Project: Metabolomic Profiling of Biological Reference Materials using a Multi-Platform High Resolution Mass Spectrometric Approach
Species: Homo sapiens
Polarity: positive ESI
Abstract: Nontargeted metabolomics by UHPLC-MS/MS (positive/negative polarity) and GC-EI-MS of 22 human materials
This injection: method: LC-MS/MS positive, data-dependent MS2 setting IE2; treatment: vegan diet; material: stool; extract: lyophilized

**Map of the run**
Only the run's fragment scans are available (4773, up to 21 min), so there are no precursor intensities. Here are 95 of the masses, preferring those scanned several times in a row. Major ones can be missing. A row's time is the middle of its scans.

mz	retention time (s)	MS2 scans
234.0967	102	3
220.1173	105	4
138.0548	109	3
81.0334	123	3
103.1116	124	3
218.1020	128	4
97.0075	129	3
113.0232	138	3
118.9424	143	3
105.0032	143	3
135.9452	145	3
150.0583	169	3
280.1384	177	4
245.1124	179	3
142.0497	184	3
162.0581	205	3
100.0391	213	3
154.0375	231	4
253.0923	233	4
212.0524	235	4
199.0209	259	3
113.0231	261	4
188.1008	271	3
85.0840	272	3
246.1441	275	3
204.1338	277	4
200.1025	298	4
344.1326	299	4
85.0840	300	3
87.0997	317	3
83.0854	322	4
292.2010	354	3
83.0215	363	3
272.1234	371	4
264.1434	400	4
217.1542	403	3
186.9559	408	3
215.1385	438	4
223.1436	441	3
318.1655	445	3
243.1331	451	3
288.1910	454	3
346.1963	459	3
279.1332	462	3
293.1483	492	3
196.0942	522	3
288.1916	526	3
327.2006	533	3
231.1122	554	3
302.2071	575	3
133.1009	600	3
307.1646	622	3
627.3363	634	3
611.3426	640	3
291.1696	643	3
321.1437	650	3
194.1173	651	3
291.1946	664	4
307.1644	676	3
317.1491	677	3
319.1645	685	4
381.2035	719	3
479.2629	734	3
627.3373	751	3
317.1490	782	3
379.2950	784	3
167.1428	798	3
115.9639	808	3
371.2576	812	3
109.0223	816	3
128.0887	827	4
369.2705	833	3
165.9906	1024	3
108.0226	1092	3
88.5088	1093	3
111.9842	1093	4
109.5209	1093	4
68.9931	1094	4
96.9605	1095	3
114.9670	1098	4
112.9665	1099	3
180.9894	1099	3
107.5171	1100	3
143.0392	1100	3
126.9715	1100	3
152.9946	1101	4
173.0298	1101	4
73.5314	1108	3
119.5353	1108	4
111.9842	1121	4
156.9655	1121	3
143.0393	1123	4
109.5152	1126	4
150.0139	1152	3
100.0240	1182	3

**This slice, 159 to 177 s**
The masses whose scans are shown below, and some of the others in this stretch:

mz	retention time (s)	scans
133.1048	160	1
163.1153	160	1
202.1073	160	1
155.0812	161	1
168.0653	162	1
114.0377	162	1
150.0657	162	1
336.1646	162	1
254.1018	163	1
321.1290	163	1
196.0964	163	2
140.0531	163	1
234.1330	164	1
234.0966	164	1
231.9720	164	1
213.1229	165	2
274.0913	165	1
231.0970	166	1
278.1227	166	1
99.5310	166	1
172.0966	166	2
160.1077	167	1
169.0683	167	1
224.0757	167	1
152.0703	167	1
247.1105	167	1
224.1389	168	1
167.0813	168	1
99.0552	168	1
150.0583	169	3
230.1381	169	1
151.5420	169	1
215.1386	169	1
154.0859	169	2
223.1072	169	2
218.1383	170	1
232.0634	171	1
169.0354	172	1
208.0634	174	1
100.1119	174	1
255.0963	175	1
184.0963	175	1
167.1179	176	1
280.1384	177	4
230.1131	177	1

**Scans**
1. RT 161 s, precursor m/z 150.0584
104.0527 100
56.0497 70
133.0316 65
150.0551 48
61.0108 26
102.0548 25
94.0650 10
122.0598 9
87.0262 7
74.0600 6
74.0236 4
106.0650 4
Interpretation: Neutral formula C5H11NO2S ([M+H]+); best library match Methionine, SMILES CSCCC(N)C(=O)O. Belongs to Carboxylic acids and derivatives.
Assigned peaks: 133.0316: C5H9O2S+ loss of NH3; 104.0527: C4H10NS+ loss of CH2O2; 102.0548: C4H8NO2+ loss of CH4S; 87.0262: C4H7S+ loss of CH5NO2; 74.0600: C3H8NO+ loss of C2H4OS; 74.0236: C2H4NO2+ loss of C3H8S; 61.0108: C2H5S+ loss of C3H7NO2; 56.0497: C3H6N+ loss of C2H6O2S

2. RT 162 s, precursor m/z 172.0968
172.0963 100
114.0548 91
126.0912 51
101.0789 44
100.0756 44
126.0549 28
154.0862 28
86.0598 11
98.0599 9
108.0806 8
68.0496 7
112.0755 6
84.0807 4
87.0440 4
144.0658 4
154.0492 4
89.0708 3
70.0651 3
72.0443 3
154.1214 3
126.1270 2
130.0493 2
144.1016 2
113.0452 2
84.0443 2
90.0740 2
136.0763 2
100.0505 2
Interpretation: Ion formula C8H14NO3+; adduct and structure open.
Assigned peaks: 172.0963: C8H14NO3+ precursor; 154.0862: C8H12NO2+ loss of H2O; 144.0658: C6H10NO3+ loss of C2H4; 126.0912: C7H12NO+ loss of CH2O2; 126.0549: C6H8NO2+ loss of C2H6O; 114.0548: C5H8NO2+ loss of C3H6O; 112.0755: C6H10NO+ loss of C2H4O2; 108.0806: C7H10N+ loss of CH2O2 + H2O; 100.0756: C5H10NO+ loss of C3H4O2; 98.0599: C5H8NO+ loss of C3H6O2; 87.0440: C4H7O2+ loss of C4H7NO; 86.0598: C4H8NO+ loss of C4H6O2; 84.0807: C5H10N+ loss of C3H4O3; 68.0496: C4H6N+

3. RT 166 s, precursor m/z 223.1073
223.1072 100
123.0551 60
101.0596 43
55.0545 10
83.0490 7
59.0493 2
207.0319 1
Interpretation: C11H15N2O3+; most likely C11H15N2O3 as [M]+. No structure assigned.
Ranked candidates for C11H15N2O3 [M]+: 5-(3-carbamoylpyridin-1-ium-1-yl)pentanoic acid, NC(=O)c1ccc[n+](CCCCC(=O)O)c1 0.53; 5-(4-carbamoylpyridin-1-ium-1-yl)pentanoic acid, NC(=O)c1cc[n+](CCCCC(=O)O)cc1 0.09; something else 0.38
Assigned peaks: 223.1072: C11H15N2O3+ precursor; 123.0551: C6H7N2O+; 101.0596: C5H9O2+; 83.0490: C5H7O+; 55.0545: C4H7+

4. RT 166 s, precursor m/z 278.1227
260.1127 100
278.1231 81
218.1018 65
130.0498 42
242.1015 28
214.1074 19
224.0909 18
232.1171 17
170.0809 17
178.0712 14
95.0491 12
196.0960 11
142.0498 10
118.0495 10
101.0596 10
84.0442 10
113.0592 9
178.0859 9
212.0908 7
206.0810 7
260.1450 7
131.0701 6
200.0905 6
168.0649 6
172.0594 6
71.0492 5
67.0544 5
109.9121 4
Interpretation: C11H20NO7+; most likely C11H19NO7 as [M+H]+. No structure assigned. Likely class: Carboxylic acids and derivatives.
Assigned peaks: 278.1231: C11H20NO7+ precursor; 260.1127: C11H18NO6+ loss of H2O; 242.1015: C11H16NO5+ loss of 2 H2O; 232.1171: C10H18NO5+ loss of CH2O2; 224.0909: C11H14NO4+ loss of 3 H2O; 218.1018: C9H16NO5+ loss of C2H4O2; 214.1074: C10H16NO4+ loss of CH2O2 + H2O; 212.0908: C10H14NO4+; 206.0810: C11H12NO3+; 200.0905: C9H14NO4+ loss of C2H6O3; 196.0960: C10H14NO3+; 178.0859: C10H12NO2+; 178.0712: C6H12NO5+; 172.0594: C7H10NO4+; 170.0809: C8H12NO3+; 168.0649: C8H10NO3+; 142.0498: C6H8NO3+; 131.0701: C6H11O3+; 130.0498: C5H8NO3+; 118.0495: C4H8NO3+; 113.0592: C6H9O2+; 101.0596: C5H9O2+; 95.0491: C6H7O+; 84.0442: C4H6NO+; 71.0492: C4H7O+; 67.0544: C5H7+

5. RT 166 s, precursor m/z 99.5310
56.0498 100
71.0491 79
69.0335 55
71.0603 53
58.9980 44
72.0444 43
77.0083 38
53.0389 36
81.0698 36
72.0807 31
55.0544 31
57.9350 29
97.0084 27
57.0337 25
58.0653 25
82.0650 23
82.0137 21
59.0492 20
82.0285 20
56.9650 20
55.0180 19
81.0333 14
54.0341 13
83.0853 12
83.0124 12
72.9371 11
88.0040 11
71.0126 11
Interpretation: No annotation.

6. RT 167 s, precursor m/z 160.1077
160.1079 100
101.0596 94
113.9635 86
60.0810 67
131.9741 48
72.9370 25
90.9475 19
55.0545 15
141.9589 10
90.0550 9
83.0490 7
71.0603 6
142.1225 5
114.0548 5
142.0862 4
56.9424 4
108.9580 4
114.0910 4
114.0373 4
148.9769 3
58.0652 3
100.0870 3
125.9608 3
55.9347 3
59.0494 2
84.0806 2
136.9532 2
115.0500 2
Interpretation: Ion formula probably C6H14N3O2+. This scan alone may not settle the call.

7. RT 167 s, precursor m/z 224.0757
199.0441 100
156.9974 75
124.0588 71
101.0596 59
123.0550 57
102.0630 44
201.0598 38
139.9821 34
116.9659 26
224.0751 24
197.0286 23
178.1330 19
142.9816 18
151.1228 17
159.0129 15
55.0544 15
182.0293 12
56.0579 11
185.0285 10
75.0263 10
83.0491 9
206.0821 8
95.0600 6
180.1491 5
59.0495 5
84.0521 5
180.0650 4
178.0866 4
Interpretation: Mass differences fit C3H6 to 182.0293. Small ions: 123.0550 C6H7N2O+, 95.0600 C5H7N2+, 83.0491 C5H7O+, 55.0544 C4H7+.

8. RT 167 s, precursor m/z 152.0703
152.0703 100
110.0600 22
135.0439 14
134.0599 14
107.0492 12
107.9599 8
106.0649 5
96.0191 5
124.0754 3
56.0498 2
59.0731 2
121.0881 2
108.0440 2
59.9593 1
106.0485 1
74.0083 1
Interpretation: Ion formula C8H10NO2+; adduct and structure open.
Assigned peaks: 152.0703: C8H10NO2+ precursor; 135.0439: C8H7O2+ loss of NH3; 134.0599: C8H8NO+ loss of H2O; 124.0754: C7H10NO+ loss of CO; 110.0600: C6H8NO+ loss of C2H2O; 108.0440: C6H6NO+ loss of C2H4O; 107.0492: C7H7O+ loss of CH3NO; 106.0649: C7H8N+ loss of CH2O2; 56.0498: C3H6N+ loss of C5H4O2

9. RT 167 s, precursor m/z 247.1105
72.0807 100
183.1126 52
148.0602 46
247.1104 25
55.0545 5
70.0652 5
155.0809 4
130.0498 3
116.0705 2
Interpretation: Small ions: 72.0807 C4H10N+.

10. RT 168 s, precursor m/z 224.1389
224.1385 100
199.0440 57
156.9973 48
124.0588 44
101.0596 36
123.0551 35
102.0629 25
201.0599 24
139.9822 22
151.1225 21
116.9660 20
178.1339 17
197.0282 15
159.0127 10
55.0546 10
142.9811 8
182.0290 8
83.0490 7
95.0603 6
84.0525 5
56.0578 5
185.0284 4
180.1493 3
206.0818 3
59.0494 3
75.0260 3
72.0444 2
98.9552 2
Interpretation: Ion formula probably C11H18N3O2+. This spectrum alone may not be enough to confirm it.

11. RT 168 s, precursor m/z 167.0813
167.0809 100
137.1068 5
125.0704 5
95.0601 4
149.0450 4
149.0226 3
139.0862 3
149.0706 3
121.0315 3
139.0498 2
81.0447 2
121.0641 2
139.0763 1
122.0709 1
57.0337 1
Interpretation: C8H11N2O2+; most likely C8H10N2O2 as [M+H]+. No structure assigned.
Assigned peaks: 167.0809: C8H11N2O2+ precursor; 149.0706: C8H9N2O+ loss of H2O; 139.0862: C7H11N2O+ loss of CO; 139.0498: C6H7N2O2+ loss of C2H4; 125.0704: C6H9N2O+ loss of C2H2O; 95.0601: C5H7N2+ loss of C3H4O2; 81.0447: C4H5N2+ loss of C4H6O2; 57.0337: C3H5O+

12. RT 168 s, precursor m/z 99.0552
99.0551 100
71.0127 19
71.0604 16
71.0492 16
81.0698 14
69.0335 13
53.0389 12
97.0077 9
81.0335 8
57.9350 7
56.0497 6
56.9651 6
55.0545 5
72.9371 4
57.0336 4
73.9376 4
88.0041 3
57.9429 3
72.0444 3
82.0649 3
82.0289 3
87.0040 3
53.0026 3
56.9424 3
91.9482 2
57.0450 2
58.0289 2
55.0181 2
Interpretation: Ion formula C4H7N2O+; adduct and structure open.

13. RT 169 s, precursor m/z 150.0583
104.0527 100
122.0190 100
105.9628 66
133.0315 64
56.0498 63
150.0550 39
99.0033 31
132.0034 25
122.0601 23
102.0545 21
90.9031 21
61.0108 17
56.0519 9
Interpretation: [M+H]+ of C5H11NO2S, probably Methionine, CSCCC(N)C(=O)O.

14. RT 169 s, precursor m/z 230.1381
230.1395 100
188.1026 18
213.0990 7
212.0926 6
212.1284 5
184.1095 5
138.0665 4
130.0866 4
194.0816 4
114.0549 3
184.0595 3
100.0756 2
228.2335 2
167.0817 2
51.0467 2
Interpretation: Ion formula probably C11H20NO4+.

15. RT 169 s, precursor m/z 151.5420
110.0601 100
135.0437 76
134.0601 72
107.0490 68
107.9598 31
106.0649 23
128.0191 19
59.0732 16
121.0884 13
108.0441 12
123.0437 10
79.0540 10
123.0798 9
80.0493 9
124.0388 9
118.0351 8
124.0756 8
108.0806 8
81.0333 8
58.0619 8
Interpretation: No confident match or formula.

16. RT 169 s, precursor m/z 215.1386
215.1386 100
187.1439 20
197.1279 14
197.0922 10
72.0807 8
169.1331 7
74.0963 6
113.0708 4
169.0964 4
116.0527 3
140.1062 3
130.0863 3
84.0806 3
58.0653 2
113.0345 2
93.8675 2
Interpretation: C10H19N2O3+; most likely C10H18N2O3 as [M+H]+. No structure assigned.
Assigned peaks: 215.1386: C10H19N2O3+ precursor; 197.1279: C10H17N2O2+ loss of H2O; 187.1439: C9H19N2O2+ loss of CO; 169.1331: C9H17N2O+ loss of CH2O2; 169.0964: C8H13N2O2+ loss of C2H6O; 140.1062: C8H14NO+ loss of C2H5NO2; 130.0863: C6H12NO2+ loss of C4H7NO; 113.0708: C5H9N2O+; 113.0345: C4H5N2O2+; 84.0806: C5H10N+; 74.0963: C4H12N+; 72.0807: C4H10N+; 58.0653: C3H8N+

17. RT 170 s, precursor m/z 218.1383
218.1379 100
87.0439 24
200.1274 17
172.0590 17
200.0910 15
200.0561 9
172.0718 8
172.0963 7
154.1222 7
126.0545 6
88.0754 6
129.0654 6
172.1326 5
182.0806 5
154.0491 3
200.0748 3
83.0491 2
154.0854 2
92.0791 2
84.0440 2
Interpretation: Ion formula C10H20NO4+; adduct and structure open.
Assigned peaks: 218.1379: C10H20NO4+ precursor; 200.1274: C10H18NO3+ loss of H2O; 172.1326: C9H18NO2+ loss of CH2O2; 172.0963: C8H14NO3+ loss of C2H6O; 154.1222: C9H16NO+ loss of CH2O2 + H2O; 154.0854: C8H12NO2+; 88.0754: C4H10NO+; 87.0439: C4H7O2+; 84.0440: C4H6NO+; 83.0491: C5H7O+

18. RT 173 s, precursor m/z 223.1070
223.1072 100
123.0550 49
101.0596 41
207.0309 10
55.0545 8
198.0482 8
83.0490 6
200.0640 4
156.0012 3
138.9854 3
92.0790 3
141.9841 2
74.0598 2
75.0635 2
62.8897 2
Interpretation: C11H15N2O3+; most likely C11H15N2O3 as [M]+. No structure assigned.
Ranked candidates for C11H15N2O3 [M]+: 5-(3-carbamoylpyridin-1-ium-1-yl)pentanoic acid, NC(=O)c1ccc[n+](CCCCC(=O)O)c1 0.53; 5-(4-carbamoylpyridin-1-ium-1-yl)pentanoic acid, NC(=O)c1cc[n+](CCCCC(=O)O)cc1 0.09; something else 0.38
Assigned peaks: 223.1072: C11H15N2O3+ precursor; 123.0550: C6H7N2O+; 101.0596: C5H9O2+; 83.0490: C5H7O+; 74.0598: C3H8NO+; 55.0545: C4H7+

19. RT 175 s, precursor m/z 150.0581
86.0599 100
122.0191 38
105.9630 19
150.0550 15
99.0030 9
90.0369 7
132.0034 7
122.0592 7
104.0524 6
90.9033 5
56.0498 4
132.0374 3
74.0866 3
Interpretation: C5H12NO2S+; most likely C5H11NO2S as [M+H]+. No structure assigned.
Assigned peaks: 104.0524: C4H10NS+ loss of CH2O2; 90.0369: C3H8NS+ loss of C2H4O2; 86.0599: C4H8NO+ loss of CH4OS; 56.0498: C3H6N+ loss of C2H6O2S

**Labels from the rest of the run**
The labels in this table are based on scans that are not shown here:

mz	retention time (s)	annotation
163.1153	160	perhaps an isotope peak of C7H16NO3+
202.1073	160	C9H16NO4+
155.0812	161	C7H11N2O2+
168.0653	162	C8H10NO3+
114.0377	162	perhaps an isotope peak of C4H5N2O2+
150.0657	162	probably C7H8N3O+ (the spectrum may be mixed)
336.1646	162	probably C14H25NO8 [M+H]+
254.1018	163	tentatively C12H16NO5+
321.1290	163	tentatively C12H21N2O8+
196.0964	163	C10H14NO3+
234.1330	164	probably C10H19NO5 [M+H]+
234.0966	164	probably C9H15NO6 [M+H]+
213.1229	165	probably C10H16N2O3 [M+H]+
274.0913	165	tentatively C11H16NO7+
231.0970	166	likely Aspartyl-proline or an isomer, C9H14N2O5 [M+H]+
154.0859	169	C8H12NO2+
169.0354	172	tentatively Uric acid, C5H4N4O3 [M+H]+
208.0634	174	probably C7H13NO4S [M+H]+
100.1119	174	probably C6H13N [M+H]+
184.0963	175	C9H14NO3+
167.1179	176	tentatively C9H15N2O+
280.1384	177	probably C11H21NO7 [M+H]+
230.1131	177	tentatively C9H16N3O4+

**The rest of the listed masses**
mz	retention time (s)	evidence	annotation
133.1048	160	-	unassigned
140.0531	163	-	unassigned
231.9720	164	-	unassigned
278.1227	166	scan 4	probably C11H19NO7 [M+H]+
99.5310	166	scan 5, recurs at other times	unassigned (perhaps background, or a peak's tail)
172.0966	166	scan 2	C8H14NO3+
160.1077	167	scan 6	tentatively C6H14N3O2+
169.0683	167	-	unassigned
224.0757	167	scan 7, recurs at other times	unassigned (perhaps background, or a peak's tail)
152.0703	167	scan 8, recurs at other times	C8H10NO2+ (perhaps background, or a peak's tail)
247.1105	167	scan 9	unassigned
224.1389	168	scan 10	tentatively C11H18N3O2+
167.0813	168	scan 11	probably C8H10N2O2 [M+H]+
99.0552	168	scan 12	probably C4H7N2O+
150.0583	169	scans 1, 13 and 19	putatively Methionine, C5H11NO2S [M+H]+
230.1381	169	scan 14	tentatively C11H20NO4+
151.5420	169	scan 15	unassigned
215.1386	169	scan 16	probably C10H18N2O3 [M+H]+
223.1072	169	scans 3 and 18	probably C11H15N2O3 [M]+
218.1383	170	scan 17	C10H20NO4+
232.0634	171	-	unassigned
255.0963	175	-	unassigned